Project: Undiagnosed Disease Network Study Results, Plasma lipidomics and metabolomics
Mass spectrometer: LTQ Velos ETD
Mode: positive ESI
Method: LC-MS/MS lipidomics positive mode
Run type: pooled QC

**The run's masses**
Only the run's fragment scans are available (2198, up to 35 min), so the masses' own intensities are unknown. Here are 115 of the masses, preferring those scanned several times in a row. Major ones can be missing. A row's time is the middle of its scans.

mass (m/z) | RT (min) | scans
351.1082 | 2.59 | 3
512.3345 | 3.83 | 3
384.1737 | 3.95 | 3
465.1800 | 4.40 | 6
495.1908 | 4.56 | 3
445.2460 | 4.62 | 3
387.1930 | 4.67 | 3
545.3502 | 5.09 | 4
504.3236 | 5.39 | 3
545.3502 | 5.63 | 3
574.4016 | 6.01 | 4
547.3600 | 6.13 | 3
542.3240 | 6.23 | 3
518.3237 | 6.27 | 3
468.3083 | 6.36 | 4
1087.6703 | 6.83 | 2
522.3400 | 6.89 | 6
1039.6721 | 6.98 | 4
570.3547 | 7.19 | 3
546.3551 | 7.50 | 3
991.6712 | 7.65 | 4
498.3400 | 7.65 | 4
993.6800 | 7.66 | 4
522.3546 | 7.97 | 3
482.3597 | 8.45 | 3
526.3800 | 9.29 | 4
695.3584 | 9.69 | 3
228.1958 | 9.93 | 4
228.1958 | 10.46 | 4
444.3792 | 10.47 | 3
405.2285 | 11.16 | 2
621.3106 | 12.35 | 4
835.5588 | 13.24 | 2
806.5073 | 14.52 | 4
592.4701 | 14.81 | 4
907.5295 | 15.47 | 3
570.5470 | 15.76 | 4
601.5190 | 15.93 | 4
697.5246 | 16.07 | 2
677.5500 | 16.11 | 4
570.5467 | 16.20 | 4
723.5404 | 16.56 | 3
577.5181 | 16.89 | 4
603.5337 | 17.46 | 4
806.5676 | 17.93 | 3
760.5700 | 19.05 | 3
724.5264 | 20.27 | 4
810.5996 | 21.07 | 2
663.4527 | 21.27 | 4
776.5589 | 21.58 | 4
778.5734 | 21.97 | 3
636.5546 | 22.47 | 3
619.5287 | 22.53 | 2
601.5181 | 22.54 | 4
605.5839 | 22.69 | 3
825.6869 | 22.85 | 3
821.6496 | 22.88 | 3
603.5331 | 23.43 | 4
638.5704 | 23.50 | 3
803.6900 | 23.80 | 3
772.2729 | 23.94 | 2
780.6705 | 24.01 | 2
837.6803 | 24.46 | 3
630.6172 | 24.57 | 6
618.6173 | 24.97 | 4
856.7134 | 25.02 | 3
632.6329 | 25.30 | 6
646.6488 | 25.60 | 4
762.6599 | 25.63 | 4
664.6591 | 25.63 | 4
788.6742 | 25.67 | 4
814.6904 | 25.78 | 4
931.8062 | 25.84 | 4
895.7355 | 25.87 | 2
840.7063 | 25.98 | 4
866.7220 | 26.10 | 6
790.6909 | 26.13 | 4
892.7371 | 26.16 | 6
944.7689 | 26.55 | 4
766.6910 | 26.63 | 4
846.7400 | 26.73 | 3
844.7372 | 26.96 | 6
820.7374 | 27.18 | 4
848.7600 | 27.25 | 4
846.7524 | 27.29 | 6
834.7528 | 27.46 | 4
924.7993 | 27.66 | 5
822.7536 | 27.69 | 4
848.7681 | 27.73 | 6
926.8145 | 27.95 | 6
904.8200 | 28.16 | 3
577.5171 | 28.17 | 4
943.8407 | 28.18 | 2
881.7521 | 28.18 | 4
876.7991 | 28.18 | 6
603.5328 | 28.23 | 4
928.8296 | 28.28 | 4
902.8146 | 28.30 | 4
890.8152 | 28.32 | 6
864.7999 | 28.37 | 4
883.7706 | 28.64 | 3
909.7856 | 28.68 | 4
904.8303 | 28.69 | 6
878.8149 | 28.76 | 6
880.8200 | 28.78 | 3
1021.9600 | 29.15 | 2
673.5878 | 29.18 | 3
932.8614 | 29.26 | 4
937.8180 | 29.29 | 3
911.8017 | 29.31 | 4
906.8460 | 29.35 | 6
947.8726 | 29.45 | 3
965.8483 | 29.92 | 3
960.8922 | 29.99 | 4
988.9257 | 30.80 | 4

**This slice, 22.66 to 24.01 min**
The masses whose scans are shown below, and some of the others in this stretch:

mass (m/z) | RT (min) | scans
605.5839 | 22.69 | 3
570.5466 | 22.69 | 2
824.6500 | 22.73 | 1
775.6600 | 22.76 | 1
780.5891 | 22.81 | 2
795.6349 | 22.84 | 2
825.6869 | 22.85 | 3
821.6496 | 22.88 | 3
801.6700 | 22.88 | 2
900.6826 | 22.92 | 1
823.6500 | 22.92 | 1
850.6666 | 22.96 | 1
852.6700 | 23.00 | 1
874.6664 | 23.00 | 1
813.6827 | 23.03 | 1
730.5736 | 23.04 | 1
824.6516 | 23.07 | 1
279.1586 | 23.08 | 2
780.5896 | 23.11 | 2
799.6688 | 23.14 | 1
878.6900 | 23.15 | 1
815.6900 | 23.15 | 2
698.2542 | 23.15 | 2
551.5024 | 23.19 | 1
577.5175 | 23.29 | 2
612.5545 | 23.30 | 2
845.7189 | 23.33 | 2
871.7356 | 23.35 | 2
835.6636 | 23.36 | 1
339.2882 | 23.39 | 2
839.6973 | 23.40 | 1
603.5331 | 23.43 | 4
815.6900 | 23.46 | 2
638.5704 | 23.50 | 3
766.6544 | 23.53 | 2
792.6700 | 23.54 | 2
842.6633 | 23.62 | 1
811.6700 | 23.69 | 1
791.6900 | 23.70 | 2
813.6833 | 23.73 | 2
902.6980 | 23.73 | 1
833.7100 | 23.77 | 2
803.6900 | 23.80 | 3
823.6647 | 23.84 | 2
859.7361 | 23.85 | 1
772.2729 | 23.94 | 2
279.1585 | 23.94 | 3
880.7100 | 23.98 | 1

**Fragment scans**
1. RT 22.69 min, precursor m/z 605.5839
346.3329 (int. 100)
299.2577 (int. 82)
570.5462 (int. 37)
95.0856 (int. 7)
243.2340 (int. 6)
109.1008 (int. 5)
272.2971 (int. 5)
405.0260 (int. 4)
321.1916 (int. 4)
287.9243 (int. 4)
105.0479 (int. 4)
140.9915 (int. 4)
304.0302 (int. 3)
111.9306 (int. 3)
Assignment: Losses from the precursor: H2O + NH3 to 570.5462. By mass alone: 109.1008 C8H13+, 95.0856 C7H11+.

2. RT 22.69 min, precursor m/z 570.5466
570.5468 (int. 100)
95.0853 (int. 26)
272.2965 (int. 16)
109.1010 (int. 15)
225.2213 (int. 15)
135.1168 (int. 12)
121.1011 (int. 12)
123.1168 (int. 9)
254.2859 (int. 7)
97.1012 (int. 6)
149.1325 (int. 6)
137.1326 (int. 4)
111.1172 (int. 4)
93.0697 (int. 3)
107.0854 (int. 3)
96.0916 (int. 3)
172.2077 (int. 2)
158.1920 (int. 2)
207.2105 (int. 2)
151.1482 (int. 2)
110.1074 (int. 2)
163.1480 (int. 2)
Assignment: Tentative composition C35H72NO4+. A better scan would help confirm this.
Peaks: 93.0697: C7H9+; 95.0853: C7H11+; 97.1012: C7H13+; 107.0854: C8H11+; 109.1010: C8H13+; 111.1172: C8H15+; 121.1011: C9H13+; 123.1168: C9H15+; 135.1168: C10H15+; 137.1326: C10H17+; 149.1325: C11H17+; 151.1482: C11H19+; 163.1480: C12H19+; 207.2105: C15H27+; 225.2213: C15H29O+; 570.5468: C35H72NO4+ (precursor)

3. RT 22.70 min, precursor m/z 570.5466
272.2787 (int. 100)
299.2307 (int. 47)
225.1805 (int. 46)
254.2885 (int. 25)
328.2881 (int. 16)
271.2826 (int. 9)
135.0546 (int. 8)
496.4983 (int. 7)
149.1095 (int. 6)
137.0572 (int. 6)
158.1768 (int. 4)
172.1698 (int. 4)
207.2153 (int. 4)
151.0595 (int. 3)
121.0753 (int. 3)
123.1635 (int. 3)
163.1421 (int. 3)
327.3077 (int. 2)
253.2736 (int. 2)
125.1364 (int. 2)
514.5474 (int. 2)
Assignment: Tentative composition C35H72NO4+. A better scan would help confirm this. Much of the strong signal is not assigned to this ion.

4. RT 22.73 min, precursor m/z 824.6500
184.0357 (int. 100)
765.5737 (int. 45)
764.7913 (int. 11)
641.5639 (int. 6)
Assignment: The ion is C48H91NO7P+. A better scan would help confirm this.

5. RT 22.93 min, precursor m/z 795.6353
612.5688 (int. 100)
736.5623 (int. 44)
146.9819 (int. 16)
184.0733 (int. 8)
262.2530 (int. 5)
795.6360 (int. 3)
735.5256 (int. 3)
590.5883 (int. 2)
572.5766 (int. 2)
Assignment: C44H89N2NaO6P+; most likely C44H89N2O6P as [M+Na]+. No structure assigned. Likely class: Sphingolipids.
Peaks: 146.9819: C2H5NaO4P+; 262.2530: C18H32N+; 736.5623: C41H80NNaO6P+ (loss of C3H9N); 795.6360: C44H89N2NaO6P+ (precursor)

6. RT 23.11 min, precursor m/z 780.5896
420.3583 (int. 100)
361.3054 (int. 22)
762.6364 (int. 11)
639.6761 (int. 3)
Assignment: Tentative composition C45H83NO7P+. Likely class: Glycerophospholipids. A better scan would help confirm this.
Peaks: 420.3583: C23H51NO3P+

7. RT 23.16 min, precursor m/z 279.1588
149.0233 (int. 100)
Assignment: C16H23O4+; most likely C16H22O4 as [M+H]+. No structure assigned. Likely class: Benzene and substituted derivatives. A better scan would help confirm this.
Peaks: 149.0233: C8H5O3+
Candidates for C16H22O4 [M+H]+, with the chance of each: Dibutyl phthalate, CCCCOC(=O)c1ccccc1C(=O)OCCCC 0.27; Diisobutyl phthalate, CC(C)COC(=O)c1ccccc1C(=O)OCC(C)C 0.08; Octyl hydrogen phthalate, CCCCCCCCOC(=O)c1ccccc1C(=O)O 0.06; not listed 0.59

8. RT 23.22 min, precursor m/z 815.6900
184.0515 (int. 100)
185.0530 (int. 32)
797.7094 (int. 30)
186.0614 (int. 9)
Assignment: Tentatively the lipid SM 42:2;O2 (C47H93N2O6P, [M+H]+). The selected precursor is its M+2 isotope peak.

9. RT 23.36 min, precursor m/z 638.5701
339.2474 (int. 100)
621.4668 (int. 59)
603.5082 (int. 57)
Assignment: The ion is C39H76NO5+. A better scan would help confirm this. Much of the strong signal is not assigned to this ion.

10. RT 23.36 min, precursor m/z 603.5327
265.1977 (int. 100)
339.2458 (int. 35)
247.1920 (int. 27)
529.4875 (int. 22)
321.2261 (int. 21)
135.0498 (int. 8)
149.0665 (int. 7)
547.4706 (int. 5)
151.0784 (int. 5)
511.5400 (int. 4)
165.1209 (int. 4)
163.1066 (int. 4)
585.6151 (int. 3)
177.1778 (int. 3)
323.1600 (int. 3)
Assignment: The ion is C39H71O4+. A better scan would help confirm this.

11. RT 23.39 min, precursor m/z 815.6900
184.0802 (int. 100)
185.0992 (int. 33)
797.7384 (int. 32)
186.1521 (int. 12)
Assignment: Tentative composition C47H94N2O6P+. The selected precursor is its M+2 isotope peak.

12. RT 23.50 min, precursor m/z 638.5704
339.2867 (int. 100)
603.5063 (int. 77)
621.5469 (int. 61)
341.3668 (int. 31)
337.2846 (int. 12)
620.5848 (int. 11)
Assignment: Tentative composition C39H76NO5+.

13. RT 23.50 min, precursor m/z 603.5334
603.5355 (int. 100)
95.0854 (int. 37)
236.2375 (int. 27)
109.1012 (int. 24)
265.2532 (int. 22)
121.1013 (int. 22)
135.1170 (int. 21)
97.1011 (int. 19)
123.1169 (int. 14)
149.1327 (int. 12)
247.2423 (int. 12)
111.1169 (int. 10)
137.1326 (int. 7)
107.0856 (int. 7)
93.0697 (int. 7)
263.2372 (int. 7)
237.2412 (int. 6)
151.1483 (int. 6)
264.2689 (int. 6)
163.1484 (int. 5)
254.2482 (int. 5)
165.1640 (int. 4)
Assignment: C39H71O4+; most likely C39H72O5 as [M+H-H2O]+. No structure assigned. Likely class: Glycerolipids.
Peaks: 93.0697: C7H9+; 95.0854: C7H11+; 97.1011: C7H13+; 107.0856: C8H11+; 109.1012: C8H13+; 111.1169: C8H15+; 121.1013: C9H13+; 123.1169: C9H15+; 135.1170: C10H15+; 137.1326: C10H17+; 149.1327: C11H17+; 151.1483: C11H19+; 163.1484: C12H19+; 165.1640: C12H21+; 247.2423: C18H31+; 263.2372: C18H31O+; 265.2532: C18H33O+; 603.5355: C39H71O4+ (precursor)

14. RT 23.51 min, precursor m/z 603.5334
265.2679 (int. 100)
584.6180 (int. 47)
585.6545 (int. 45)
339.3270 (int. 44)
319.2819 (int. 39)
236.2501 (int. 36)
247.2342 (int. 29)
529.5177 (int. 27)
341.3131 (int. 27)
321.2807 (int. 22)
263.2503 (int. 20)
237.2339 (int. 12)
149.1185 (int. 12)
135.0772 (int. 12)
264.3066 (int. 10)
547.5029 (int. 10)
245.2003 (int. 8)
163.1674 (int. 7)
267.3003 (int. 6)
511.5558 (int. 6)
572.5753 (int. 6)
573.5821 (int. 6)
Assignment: Tentative composition C39H71O4+.

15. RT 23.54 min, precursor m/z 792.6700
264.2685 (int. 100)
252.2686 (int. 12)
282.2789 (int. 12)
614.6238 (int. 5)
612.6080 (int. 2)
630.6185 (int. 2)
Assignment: Probably HexCer 42:2;O2, C48H91NO8, as [M+H-H2O]+.
Peaks: 252.2686: C17H34N+; 264.2685: C18H34N+; 282.2789: C18H36NO+; 614.6238: C42H80NO+

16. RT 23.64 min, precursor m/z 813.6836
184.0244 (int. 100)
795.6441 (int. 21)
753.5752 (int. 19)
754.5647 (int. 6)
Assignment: Tentative composition C47H94N2O6P+.

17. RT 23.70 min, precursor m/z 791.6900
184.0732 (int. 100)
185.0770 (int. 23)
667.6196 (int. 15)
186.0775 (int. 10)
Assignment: Tentatively the lipid SM 40:0;O2 (C45H93N2O6P, [M+H]+). The selected precursor is its M+2 isotope peak.

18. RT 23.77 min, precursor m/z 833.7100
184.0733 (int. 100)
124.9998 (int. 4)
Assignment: Tentatively the lipid SM 42:0;O3 (C47H97N2O7P, [M+H]+).
Peaks: 184.0733: C5H15NO4P+

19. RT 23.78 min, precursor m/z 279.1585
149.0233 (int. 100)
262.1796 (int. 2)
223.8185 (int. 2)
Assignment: C16H23O4+; most likely C16H22O4 as [M+H]+. No structure assigned. Likely class: Benzene and substituted derivatives.
Peaks: 149.0233: C8H5O3+
Candidates for C16H22O4 [M+H]+, with the chance of each: Dibutyl phthalate, CCCCOC(=O)c1ccccc1C(=O)OCCCC 0.29; Diisobutyl phthalate, CC(C)COC(=O)c1ccccc1C(=O)OCC(C)C 0.09; Octyl hydrogen phthalate, CCCCCCCCOC(=O)c1ccccc1C(=O)O 0.07; not listed 0.55

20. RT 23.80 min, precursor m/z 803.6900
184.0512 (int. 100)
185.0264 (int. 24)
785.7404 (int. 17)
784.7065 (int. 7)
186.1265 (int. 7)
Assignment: Tentative composition C46H94N2O6P+. The selected precursor is its M+2 isotope peak.

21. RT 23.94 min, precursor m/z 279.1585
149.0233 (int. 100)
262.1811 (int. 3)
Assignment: C16H23O4+; most likely C16H22O4 as [M+H]+. No structure assigned. Likely class: Benzene and substituted derivatives.
Peaks: 149.0233: C8H5O3+
Candidates for C16H22O4 [M+H]+, with the chance of each: Dibutyl phthalate, CCCCOC(=O)c1ccccc1C(=O)OCCCC 0.29; Diisobutyl phthalate, CC(C)COC(=O)c1ccccc1C(=O)OCC(C)C 0.09; Octyl hydrogen phthalate, CCCCCCCCOC(=O)c1ccccc1C(=O)O 0.07; not listed 0.55

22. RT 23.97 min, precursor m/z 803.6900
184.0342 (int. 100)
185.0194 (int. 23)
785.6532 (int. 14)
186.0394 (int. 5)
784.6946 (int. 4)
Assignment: Tentative composition C46H94N2O6P+. The selected precursor is its M+2 isotope peak.

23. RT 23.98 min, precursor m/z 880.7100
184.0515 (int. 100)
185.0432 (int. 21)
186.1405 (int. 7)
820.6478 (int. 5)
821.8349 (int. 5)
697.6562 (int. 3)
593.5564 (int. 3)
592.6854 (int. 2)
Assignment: Tentative composition C52H99NO7P+. A better scan would help confirm this.

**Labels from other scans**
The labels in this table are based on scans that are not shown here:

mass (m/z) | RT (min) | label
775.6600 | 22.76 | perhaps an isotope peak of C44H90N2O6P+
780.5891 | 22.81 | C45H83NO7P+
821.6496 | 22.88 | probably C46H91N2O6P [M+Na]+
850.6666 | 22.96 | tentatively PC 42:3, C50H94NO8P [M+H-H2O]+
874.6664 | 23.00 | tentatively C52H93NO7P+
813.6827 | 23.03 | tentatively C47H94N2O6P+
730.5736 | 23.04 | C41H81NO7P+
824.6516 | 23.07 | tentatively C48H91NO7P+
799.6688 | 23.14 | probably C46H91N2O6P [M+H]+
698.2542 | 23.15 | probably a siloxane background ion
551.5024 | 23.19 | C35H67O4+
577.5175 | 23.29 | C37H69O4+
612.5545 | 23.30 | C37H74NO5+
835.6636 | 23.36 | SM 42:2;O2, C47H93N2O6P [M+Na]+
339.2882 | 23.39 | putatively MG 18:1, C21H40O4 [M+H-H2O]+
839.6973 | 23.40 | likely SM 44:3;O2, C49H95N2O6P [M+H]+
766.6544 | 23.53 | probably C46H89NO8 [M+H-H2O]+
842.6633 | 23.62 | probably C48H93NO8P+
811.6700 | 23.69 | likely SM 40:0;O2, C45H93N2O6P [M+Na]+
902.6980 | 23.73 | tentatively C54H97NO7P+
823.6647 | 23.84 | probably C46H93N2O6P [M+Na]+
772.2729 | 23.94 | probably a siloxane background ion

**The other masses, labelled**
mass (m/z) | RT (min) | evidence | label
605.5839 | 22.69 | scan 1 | unlabelled
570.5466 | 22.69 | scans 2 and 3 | tentatively C35H72NO4+
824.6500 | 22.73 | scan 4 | probably C48H91NO7P+
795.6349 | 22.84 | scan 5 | probably C44H89N2O6P [M+Na]+
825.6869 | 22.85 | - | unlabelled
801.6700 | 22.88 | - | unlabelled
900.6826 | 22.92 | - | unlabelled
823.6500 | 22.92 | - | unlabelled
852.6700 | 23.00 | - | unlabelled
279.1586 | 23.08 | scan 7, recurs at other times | probably C16H22O4 [M+H]+ (perhaps background, or a peak's tail)
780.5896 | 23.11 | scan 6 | tentatively C45H83NO7P+
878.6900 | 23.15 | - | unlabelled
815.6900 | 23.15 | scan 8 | perhaps an isotope peak of C47H94N2O6P+
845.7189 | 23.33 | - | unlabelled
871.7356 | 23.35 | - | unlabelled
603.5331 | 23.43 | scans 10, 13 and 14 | probably C39H72O5 [M+H-H2O]+
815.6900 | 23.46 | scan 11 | perhaps an isotope peak of C47H94N2O6P+
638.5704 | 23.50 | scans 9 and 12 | probably C39H76NO5+ (the spectrum may be mixed)
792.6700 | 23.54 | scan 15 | likely HexCer 42:2;O2, C48H91NO8 [M+H-H2O]+
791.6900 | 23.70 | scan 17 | perhaps an isotope peak of C45H94N2O6P+
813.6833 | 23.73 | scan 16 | tentatively C47H94N2O6P+
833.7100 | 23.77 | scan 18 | tentatively SM 42:0;O3, C47H97N2O7P [M+H]+
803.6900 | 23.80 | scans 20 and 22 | perhaps an isotope peak of C46H94N2O6P+
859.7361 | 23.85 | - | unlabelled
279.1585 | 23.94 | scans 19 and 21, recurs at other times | probably C16H22O4 [M+H]+ (perhaps background, or a peak's tail)
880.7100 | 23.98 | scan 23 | tentatively C52H99NO7P+